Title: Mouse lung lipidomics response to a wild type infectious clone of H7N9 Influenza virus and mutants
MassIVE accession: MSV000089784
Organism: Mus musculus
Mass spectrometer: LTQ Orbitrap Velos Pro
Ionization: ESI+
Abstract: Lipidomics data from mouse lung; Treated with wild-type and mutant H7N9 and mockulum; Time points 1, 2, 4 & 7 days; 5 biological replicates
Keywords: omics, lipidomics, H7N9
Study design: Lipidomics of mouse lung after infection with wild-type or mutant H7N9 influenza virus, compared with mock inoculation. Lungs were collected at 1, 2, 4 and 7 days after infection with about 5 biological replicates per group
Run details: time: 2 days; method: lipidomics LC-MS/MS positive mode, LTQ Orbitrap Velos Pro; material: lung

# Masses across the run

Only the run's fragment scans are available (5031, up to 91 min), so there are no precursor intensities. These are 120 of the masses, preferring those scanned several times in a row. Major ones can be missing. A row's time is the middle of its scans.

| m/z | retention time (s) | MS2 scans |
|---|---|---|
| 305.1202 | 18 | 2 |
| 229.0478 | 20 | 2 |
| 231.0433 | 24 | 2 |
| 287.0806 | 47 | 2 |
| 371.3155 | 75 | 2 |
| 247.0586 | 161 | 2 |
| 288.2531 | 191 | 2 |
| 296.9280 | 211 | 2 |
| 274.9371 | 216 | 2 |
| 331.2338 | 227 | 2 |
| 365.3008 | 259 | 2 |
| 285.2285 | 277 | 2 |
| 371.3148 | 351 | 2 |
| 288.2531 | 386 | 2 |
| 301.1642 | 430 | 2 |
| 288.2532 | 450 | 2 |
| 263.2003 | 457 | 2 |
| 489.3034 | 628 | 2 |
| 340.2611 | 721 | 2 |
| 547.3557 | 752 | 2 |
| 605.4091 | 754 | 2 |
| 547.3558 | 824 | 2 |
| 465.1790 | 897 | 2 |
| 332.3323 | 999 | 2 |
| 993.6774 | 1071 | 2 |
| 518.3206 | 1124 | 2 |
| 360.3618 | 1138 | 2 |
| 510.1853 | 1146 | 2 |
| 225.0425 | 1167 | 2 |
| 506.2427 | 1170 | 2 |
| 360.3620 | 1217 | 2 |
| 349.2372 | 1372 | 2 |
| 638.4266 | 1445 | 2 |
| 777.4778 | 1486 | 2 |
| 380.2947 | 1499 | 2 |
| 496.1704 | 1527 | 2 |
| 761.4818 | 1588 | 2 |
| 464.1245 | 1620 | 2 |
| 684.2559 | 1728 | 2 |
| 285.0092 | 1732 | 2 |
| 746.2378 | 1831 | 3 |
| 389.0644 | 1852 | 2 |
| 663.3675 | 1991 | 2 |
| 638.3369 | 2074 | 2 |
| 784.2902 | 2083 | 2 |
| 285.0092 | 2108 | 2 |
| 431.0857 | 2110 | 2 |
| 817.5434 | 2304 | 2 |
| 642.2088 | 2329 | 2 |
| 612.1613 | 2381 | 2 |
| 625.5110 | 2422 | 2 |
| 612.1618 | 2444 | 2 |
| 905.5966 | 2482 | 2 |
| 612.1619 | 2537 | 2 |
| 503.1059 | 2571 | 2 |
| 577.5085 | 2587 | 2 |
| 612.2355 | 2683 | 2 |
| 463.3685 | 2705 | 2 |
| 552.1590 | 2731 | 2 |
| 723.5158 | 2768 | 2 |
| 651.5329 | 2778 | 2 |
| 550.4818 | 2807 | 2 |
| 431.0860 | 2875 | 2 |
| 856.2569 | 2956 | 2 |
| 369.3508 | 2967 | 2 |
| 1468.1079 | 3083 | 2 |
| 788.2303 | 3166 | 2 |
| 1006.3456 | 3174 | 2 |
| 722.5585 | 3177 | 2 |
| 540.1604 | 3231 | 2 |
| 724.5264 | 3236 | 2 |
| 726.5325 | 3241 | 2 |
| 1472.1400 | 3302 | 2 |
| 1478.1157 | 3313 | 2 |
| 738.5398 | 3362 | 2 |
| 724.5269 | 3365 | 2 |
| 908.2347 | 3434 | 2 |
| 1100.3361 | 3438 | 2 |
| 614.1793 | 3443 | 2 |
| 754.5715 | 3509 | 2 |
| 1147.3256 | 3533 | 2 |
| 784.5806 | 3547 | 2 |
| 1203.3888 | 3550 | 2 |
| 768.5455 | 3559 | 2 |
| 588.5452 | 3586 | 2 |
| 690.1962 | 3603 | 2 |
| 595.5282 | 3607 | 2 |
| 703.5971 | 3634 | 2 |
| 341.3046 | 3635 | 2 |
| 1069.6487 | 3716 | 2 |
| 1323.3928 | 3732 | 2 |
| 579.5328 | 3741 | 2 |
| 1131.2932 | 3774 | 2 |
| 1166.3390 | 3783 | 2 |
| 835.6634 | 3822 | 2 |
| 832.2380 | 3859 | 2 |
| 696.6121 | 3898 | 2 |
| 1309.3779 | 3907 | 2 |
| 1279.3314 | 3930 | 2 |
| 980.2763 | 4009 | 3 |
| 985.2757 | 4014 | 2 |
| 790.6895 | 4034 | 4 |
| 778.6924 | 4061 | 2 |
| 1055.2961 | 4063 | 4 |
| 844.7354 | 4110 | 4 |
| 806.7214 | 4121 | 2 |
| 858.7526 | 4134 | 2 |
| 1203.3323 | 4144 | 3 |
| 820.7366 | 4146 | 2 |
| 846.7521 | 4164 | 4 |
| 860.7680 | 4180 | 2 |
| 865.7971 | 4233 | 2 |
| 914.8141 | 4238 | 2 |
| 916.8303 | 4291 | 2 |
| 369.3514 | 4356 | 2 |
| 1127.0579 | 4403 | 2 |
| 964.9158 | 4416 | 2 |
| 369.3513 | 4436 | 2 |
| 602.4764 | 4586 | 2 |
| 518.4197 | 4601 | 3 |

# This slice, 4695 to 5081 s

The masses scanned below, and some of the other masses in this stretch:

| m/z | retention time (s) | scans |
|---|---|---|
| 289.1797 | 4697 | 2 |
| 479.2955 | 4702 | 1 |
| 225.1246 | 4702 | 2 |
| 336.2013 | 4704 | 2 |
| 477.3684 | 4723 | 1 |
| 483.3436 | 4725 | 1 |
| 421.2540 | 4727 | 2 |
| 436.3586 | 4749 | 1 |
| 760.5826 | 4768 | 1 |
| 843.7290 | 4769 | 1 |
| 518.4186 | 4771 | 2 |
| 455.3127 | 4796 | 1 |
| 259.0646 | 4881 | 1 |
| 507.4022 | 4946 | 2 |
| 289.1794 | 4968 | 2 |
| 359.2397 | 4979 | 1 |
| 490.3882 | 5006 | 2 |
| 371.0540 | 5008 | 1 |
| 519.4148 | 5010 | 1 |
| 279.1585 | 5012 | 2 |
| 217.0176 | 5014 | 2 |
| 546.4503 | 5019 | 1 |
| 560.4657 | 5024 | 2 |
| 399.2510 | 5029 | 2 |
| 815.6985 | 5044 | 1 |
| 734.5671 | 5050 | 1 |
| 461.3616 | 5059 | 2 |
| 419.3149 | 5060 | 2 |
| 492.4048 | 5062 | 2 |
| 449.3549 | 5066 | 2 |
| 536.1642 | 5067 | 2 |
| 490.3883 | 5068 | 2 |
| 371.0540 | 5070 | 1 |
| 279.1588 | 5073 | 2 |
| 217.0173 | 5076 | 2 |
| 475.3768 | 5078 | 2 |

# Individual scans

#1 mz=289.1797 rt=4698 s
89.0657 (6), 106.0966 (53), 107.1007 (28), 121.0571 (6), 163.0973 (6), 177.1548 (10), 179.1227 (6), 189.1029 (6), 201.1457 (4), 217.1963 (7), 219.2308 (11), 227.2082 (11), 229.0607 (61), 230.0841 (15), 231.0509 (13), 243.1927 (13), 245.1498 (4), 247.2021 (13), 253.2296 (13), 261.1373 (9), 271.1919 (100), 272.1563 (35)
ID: Ion formula probably C18H25O3+. A better scan would help confirm this. Much of the strong signal is not assigned to this ion.

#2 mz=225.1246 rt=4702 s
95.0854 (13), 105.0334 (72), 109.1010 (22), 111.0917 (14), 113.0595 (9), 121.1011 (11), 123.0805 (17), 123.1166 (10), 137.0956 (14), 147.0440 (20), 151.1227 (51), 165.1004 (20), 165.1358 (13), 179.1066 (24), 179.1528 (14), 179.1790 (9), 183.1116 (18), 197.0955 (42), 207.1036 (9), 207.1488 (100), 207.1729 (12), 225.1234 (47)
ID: Fragments with one fitting formula: 151.1227 C9H15N2+, 123.1166 C9H15+, 123.0805 C8H11O+, 121.1011 C9H13+, 113.0595 C6H9O2+, 111.0917 C6H11N2+, 109.1010 C8H13+, 95.0854 C7H11+. No formula scored well. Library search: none.

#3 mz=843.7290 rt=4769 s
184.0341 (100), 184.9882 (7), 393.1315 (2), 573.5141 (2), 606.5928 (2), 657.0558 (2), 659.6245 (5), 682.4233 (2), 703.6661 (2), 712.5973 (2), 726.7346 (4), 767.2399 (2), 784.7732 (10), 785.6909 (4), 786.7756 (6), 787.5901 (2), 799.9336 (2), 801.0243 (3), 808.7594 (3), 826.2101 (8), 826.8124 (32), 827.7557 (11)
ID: Ion formula probably C49H100N2O6P+. Much of the strong signal is not assigned to this ion.

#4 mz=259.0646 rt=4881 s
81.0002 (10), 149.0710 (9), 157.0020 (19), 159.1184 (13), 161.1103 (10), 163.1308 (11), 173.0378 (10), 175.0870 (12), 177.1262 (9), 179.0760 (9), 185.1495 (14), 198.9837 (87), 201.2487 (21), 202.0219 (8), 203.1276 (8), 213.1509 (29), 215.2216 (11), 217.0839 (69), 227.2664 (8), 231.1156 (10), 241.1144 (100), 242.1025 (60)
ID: No formula scored well. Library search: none.

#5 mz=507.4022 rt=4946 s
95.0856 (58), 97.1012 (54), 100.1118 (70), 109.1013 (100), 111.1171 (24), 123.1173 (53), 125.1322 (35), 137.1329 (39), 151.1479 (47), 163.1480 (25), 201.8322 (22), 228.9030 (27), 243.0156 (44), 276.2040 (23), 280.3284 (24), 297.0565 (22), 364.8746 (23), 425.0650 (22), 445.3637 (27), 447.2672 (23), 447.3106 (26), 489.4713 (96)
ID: Fragments with one fitting formula: 163.1480 C12H19+, 151.1479 C11H19+, 137.1329 C10H17+, 125.1322 C9H17+, 123.1173 C9H15+, 111.1171 C8H15+, 109.1013 C8H13+, 100.1118 C6H14N+, 97.1012 C7H13+, 95.0856 C7H11+. No formula scored well. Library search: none.

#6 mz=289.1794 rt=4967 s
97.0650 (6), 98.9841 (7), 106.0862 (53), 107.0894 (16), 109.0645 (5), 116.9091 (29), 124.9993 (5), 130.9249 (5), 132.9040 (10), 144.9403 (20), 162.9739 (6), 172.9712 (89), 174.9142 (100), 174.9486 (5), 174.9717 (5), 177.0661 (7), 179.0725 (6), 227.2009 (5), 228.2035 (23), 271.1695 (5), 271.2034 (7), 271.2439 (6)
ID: Ion formula probably C18H25O3+. This spectrum alone may not be enough to confirm it. Much of the strong signal is not assigned to this ion.

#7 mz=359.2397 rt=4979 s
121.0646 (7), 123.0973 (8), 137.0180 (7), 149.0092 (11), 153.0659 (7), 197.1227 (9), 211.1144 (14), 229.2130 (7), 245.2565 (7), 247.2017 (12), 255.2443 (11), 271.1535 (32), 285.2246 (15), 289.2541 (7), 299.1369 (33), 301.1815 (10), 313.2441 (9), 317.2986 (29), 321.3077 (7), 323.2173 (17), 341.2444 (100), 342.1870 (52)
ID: Fragments with one fitting formula: 153.0659 C7H9N2O2+, 121.0646 C8H9O+. No formula scored well. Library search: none.

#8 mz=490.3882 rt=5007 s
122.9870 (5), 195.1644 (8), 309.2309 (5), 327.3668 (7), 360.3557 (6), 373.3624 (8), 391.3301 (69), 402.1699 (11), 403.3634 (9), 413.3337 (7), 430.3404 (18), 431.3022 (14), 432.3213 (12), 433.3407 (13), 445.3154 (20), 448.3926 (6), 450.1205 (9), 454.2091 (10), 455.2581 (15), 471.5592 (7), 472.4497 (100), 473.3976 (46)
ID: Ion formula probably C30H52NO4+.

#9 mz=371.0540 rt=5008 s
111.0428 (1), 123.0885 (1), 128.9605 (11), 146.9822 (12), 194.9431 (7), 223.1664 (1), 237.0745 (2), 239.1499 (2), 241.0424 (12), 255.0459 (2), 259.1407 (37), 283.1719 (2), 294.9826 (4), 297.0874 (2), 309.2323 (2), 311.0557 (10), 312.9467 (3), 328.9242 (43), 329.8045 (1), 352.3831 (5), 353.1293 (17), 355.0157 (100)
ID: Reads as metal adduct ion. A better scan would help confirm this. Confidence 0.74.

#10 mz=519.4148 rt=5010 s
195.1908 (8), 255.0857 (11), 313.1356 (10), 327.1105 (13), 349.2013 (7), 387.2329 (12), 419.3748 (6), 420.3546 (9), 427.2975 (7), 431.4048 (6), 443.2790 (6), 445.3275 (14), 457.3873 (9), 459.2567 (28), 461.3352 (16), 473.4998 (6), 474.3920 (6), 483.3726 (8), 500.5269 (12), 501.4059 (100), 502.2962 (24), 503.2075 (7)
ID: Ion formula probably C31H55N2O4+.

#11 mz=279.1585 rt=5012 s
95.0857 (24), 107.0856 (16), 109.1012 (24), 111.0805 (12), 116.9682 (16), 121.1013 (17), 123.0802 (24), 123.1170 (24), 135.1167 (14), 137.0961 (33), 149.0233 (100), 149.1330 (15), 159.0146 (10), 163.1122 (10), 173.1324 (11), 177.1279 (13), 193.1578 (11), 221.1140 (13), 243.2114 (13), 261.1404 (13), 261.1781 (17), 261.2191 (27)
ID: Ion C16H23O4+, likely [M+H]+ of C16H22O4; structure open. Confidence 0.84. Class: Benzene and substituted derivatives.
Candidates for C16H22O4 [M+H]+, with the chance of each:
- Dibutyl phthalate, CCCCOC(=O)c1ccccc1C(=O)OCCCC: 0.20
- Diisobutyl phthalate, CC(C)COC(=O)c1ccccc1C(=O)OCC(C)C: 0.07
- MEHP, CCCCC(CC)COC(=O)c1ccccc1C(=O)O: 0.05
- Octyl hydrogen phthalate, CCCCCCCCOC(=O)c1ccccc1C(=O)O: 0.05
- something else: 0.63
Peak assignments:
- 95.0857 C7H11+
- 107.0856 C8H11+
- 109.1012 C8H13+
- 111.0805 C7H11O+
- 121.1013 C9H13+
- 123.0802 C8H11O+
- 123.1170 C9H15+
- 135.1167 C10H15+
- 137.0961 C9H13O+
- 149.0233 C8H5O3+
- 149.1330 C11H17+
- 163.1122 C11H15O+
- 173.1324 C13H17+
- 177.1279 C12H17O+
- 193.1578 C13H21O+ (C3H2O3 lost)

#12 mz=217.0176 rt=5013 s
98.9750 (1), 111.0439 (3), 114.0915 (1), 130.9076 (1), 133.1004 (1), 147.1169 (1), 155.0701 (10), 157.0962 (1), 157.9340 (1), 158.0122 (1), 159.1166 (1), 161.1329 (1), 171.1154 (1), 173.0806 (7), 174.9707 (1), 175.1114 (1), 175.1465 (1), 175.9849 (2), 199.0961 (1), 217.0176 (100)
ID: Mass differences fit C3H6 to 174.9707. Fragments with one fitting formula: 111.0439 C6H7O2+. No formula scored well. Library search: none.

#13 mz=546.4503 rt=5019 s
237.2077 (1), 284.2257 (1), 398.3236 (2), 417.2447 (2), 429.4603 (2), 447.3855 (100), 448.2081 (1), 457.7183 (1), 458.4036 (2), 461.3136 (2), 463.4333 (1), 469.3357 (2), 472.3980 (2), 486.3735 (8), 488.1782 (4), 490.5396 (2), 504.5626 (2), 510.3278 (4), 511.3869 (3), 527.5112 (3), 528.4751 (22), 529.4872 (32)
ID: Ion formula probably C34H60NO4+. A better scan would help confirm this. Confidence 0.78.
Peak assignments:
- 447.3855 C32H49N+•

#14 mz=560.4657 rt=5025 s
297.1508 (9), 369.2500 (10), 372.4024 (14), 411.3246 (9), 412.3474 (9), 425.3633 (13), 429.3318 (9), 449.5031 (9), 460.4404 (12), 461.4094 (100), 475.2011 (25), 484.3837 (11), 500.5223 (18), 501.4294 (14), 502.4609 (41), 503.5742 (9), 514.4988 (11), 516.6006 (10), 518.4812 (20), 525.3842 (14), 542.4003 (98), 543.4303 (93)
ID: Ion formula probably C35H62NO4+. A better scan would help confirm this.

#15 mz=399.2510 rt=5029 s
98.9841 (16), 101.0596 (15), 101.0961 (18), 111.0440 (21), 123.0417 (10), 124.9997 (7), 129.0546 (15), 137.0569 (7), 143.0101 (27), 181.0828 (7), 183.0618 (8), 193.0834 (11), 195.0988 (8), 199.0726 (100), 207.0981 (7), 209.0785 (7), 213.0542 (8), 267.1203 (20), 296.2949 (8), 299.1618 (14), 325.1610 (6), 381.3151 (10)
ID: Likely Tri(butoxyethyl)phosphate, CCCCOCCOP(=O)(OCCOCCCC)OCCOCCCC or a close isomer (C18H39O7P, [M+H]+). Confidence 0.85. Class: Organic phosphoric acids and derivatives.
Candidates for C18H39O7P [M+H]+, with the chance of each:
- Tri(butoxyethyl)phosphate, CCCCOCCOP(=O)(OCCOCCCC)OCCOCCCC: 0.40
- something else: 0.60
Peak assignments:
- 98.9841 H4O4P+
- 101.0596 C5H9O2+
- 101.0961 C6H13O+
- 111.0440 C6H7O2+
- 124.9997 C2H6O4P+
- 129.0546 C6H9O3+
- 143.0101 C2H8O5P+
- 199.0726 C6H16O5P+
- 299.1618 C12H28O6P+

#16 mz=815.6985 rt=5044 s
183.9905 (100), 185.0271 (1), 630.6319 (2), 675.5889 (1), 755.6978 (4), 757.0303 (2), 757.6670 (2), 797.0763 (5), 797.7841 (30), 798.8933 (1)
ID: Ion formula probably C47H96N2O6P+. A better scan would help confirm this.

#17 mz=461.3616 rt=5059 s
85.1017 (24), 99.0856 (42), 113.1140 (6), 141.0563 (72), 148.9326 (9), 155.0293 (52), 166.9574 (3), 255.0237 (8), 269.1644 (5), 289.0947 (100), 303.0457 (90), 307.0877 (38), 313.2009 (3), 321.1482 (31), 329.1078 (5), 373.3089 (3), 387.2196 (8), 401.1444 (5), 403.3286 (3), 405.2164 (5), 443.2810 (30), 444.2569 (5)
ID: Ion formula C29H49O4+; adduct and structure open. A better scan would help confirm this. Much of the strong signal is not assigned to this ion.

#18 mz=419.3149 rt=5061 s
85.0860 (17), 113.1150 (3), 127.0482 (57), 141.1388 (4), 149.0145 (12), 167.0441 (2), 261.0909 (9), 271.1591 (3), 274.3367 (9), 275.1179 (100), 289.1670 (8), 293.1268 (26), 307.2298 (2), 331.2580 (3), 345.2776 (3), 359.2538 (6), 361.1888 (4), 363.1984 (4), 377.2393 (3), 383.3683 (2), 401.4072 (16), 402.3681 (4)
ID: Ion formula probably C26H43O4+. A better scan would help confirm this. Much of the strong signal is not assigned to this ion.

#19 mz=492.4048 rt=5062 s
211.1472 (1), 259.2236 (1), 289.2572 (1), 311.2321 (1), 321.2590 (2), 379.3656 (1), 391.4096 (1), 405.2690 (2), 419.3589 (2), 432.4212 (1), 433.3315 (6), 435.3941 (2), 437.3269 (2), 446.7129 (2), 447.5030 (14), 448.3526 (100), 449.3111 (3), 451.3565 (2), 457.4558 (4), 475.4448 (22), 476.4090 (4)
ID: Candidate ion formulas, none certain: C30H54NO4+, score 0.35. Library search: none.

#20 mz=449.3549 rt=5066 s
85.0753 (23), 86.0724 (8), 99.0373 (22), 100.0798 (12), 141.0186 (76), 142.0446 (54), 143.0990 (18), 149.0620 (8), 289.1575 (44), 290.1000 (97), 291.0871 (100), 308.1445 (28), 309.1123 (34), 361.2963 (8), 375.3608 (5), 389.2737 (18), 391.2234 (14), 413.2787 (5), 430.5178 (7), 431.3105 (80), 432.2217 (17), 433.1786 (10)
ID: Fragments with one fitting formula: 141.0186 C6H5O4+, 85.0753 C4H9N2+. No formula scored well. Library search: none.

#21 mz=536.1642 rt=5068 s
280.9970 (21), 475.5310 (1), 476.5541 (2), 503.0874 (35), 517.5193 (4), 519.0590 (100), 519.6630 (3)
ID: Reads as siloxane background ion. A better scan would help confirm this. Confidence 0.93.

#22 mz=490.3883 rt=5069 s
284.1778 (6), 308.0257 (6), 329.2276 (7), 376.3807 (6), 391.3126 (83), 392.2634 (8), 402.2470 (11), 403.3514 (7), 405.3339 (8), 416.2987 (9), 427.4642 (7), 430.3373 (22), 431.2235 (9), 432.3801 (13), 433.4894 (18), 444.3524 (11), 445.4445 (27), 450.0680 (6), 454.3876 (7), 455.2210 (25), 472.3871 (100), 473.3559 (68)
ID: Ion formula probably C30H52NO4+.

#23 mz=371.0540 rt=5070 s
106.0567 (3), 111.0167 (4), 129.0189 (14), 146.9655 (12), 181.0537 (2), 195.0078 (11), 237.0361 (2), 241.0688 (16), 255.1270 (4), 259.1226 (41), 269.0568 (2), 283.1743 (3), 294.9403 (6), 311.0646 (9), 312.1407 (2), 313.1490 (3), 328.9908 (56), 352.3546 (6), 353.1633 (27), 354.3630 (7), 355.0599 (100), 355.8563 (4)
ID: Reads as metal adduct ion. A better scan would help confirm this. Confidence 0.73.

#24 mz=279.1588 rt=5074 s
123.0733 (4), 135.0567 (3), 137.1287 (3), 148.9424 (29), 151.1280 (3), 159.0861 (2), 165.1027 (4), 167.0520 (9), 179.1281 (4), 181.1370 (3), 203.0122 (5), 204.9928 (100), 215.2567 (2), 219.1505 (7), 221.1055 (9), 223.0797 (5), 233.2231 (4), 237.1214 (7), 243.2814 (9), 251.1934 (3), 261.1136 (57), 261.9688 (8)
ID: Ion formula C16H23O4+; adduct and structure open. A better scan would help confirm this. Much of the strong signal is not assigned to this ion.

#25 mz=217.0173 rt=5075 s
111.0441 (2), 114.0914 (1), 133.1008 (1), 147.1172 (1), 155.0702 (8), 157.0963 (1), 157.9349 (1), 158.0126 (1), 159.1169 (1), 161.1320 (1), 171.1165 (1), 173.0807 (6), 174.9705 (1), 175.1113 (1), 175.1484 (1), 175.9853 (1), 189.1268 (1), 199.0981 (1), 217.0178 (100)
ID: Mass differences fit C3H6 to 174.9705. Fragments with one fitting formula: 111.0441 C6H7O2+. No formula scored well. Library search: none.

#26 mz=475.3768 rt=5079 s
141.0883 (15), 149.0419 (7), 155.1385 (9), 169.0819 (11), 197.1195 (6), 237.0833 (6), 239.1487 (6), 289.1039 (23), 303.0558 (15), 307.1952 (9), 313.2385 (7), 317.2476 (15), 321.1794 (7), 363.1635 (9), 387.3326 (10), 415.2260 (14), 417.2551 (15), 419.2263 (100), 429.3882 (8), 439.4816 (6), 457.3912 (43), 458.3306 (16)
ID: Ion formula probably C30H51O4+. Much of the strong signal is not assigned to this ion.

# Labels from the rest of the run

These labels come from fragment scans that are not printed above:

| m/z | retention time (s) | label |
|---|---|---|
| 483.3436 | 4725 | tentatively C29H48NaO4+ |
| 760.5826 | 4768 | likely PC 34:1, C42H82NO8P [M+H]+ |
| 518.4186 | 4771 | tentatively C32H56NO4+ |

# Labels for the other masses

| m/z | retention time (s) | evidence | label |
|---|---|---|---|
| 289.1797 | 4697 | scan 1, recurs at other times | tentatively C18H25O3+ (the spectrum may be mixed) (perhaps background, or a peak's tail) |
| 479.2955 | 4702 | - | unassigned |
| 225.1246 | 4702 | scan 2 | unassigned |
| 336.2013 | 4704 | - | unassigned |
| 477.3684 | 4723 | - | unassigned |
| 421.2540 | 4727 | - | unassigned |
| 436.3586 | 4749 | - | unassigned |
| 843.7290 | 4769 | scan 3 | tentatively C49H100N2O6P+ (the spectrum may be mixed) |
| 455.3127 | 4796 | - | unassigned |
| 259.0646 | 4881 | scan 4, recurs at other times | unassigned (perhaps background, or a peak's tail) |
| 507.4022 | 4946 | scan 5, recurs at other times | unassigned (perhaps background, or a peak's tail) |
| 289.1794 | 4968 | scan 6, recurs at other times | tentatively C18H25O3+ (the spectrum may be mixed) (perhaps background, or a peak's tail) |
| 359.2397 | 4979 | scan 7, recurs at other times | unassigned (perhaps background, or a peak's tail) |
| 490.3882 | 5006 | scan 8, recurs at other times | tentatively C30H52NO4+ (perhaps background, or a peak's tail) |
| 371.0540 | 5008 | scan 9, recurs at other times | probably a metal adduct ion (perhaps background, or a peak's tail) |
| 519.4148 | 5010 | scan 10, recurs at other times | tentatively C31H55N2O4+ (perhaps background, or a peak's tail) |
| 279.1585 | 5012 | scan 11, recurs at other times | probably C16H22O4 [M+H]+ (perhaps background, or a peak's tail) |
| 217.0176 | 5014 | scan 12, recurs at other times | unassigned (perhaps background, or a peak's tail) |
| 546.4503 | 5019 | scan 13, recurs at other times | tentatively C34H60NO4+ (perhaps background, or a peak's tail) |
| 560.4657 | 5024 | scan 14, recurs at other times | tentatively C35H62NO4+ (perhaps background, or a peak's tail) |
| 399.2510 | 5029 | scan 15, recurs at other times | likely Tri(butoxyethyl)phosphate or an isomer, C18H39O7P [M+H]+, usually a lab contaminant (perhaps background, or a peak's tail) |
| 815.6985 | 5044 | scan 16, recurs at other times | tentatively C47H96N2O6P+ (perhaps background, or a peak's tail) |
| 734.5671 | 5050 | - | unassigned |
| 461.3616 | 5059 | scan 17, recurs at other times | probably C29H49O4+ (the spectrum may be mixed) (perhaps background, or a peak's tail) |
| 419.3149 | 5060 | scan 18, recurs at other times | tentatively C26H43O4+ (the spectrum may be mixed) (perhaps background, or a peak's tail) |
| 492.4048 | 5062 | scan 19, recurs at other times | unassigned (perhaps background, or a peak's tail) |
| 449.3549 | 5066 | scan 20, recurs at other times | unassigned (perhaps background, or a peak's tail) |
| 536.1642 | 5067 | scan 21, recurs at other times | probably a siloxane background ion (perhaps background, or a peak's tail) |
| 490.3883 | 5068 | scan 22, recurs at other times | tentatively C30H52NO4+ (perhaps background, or a peak's tail) |
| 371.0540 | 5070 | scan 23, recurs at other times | probably a metal adduct ion (perhaps background, or a peak's tail) |
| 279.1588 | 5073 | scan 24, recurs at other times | probably C16H23O4+ (the spectrum may be mixed) (perhaps background, or a peak's tail) |
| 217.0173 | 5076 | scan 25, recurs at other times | unassigned (perhaps background, or a peak's tail) |
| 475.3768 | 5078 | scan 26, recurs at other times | tentatively C30H51O4+ (the spectrum may be mixed) (perhaps background, or a peak's tail) |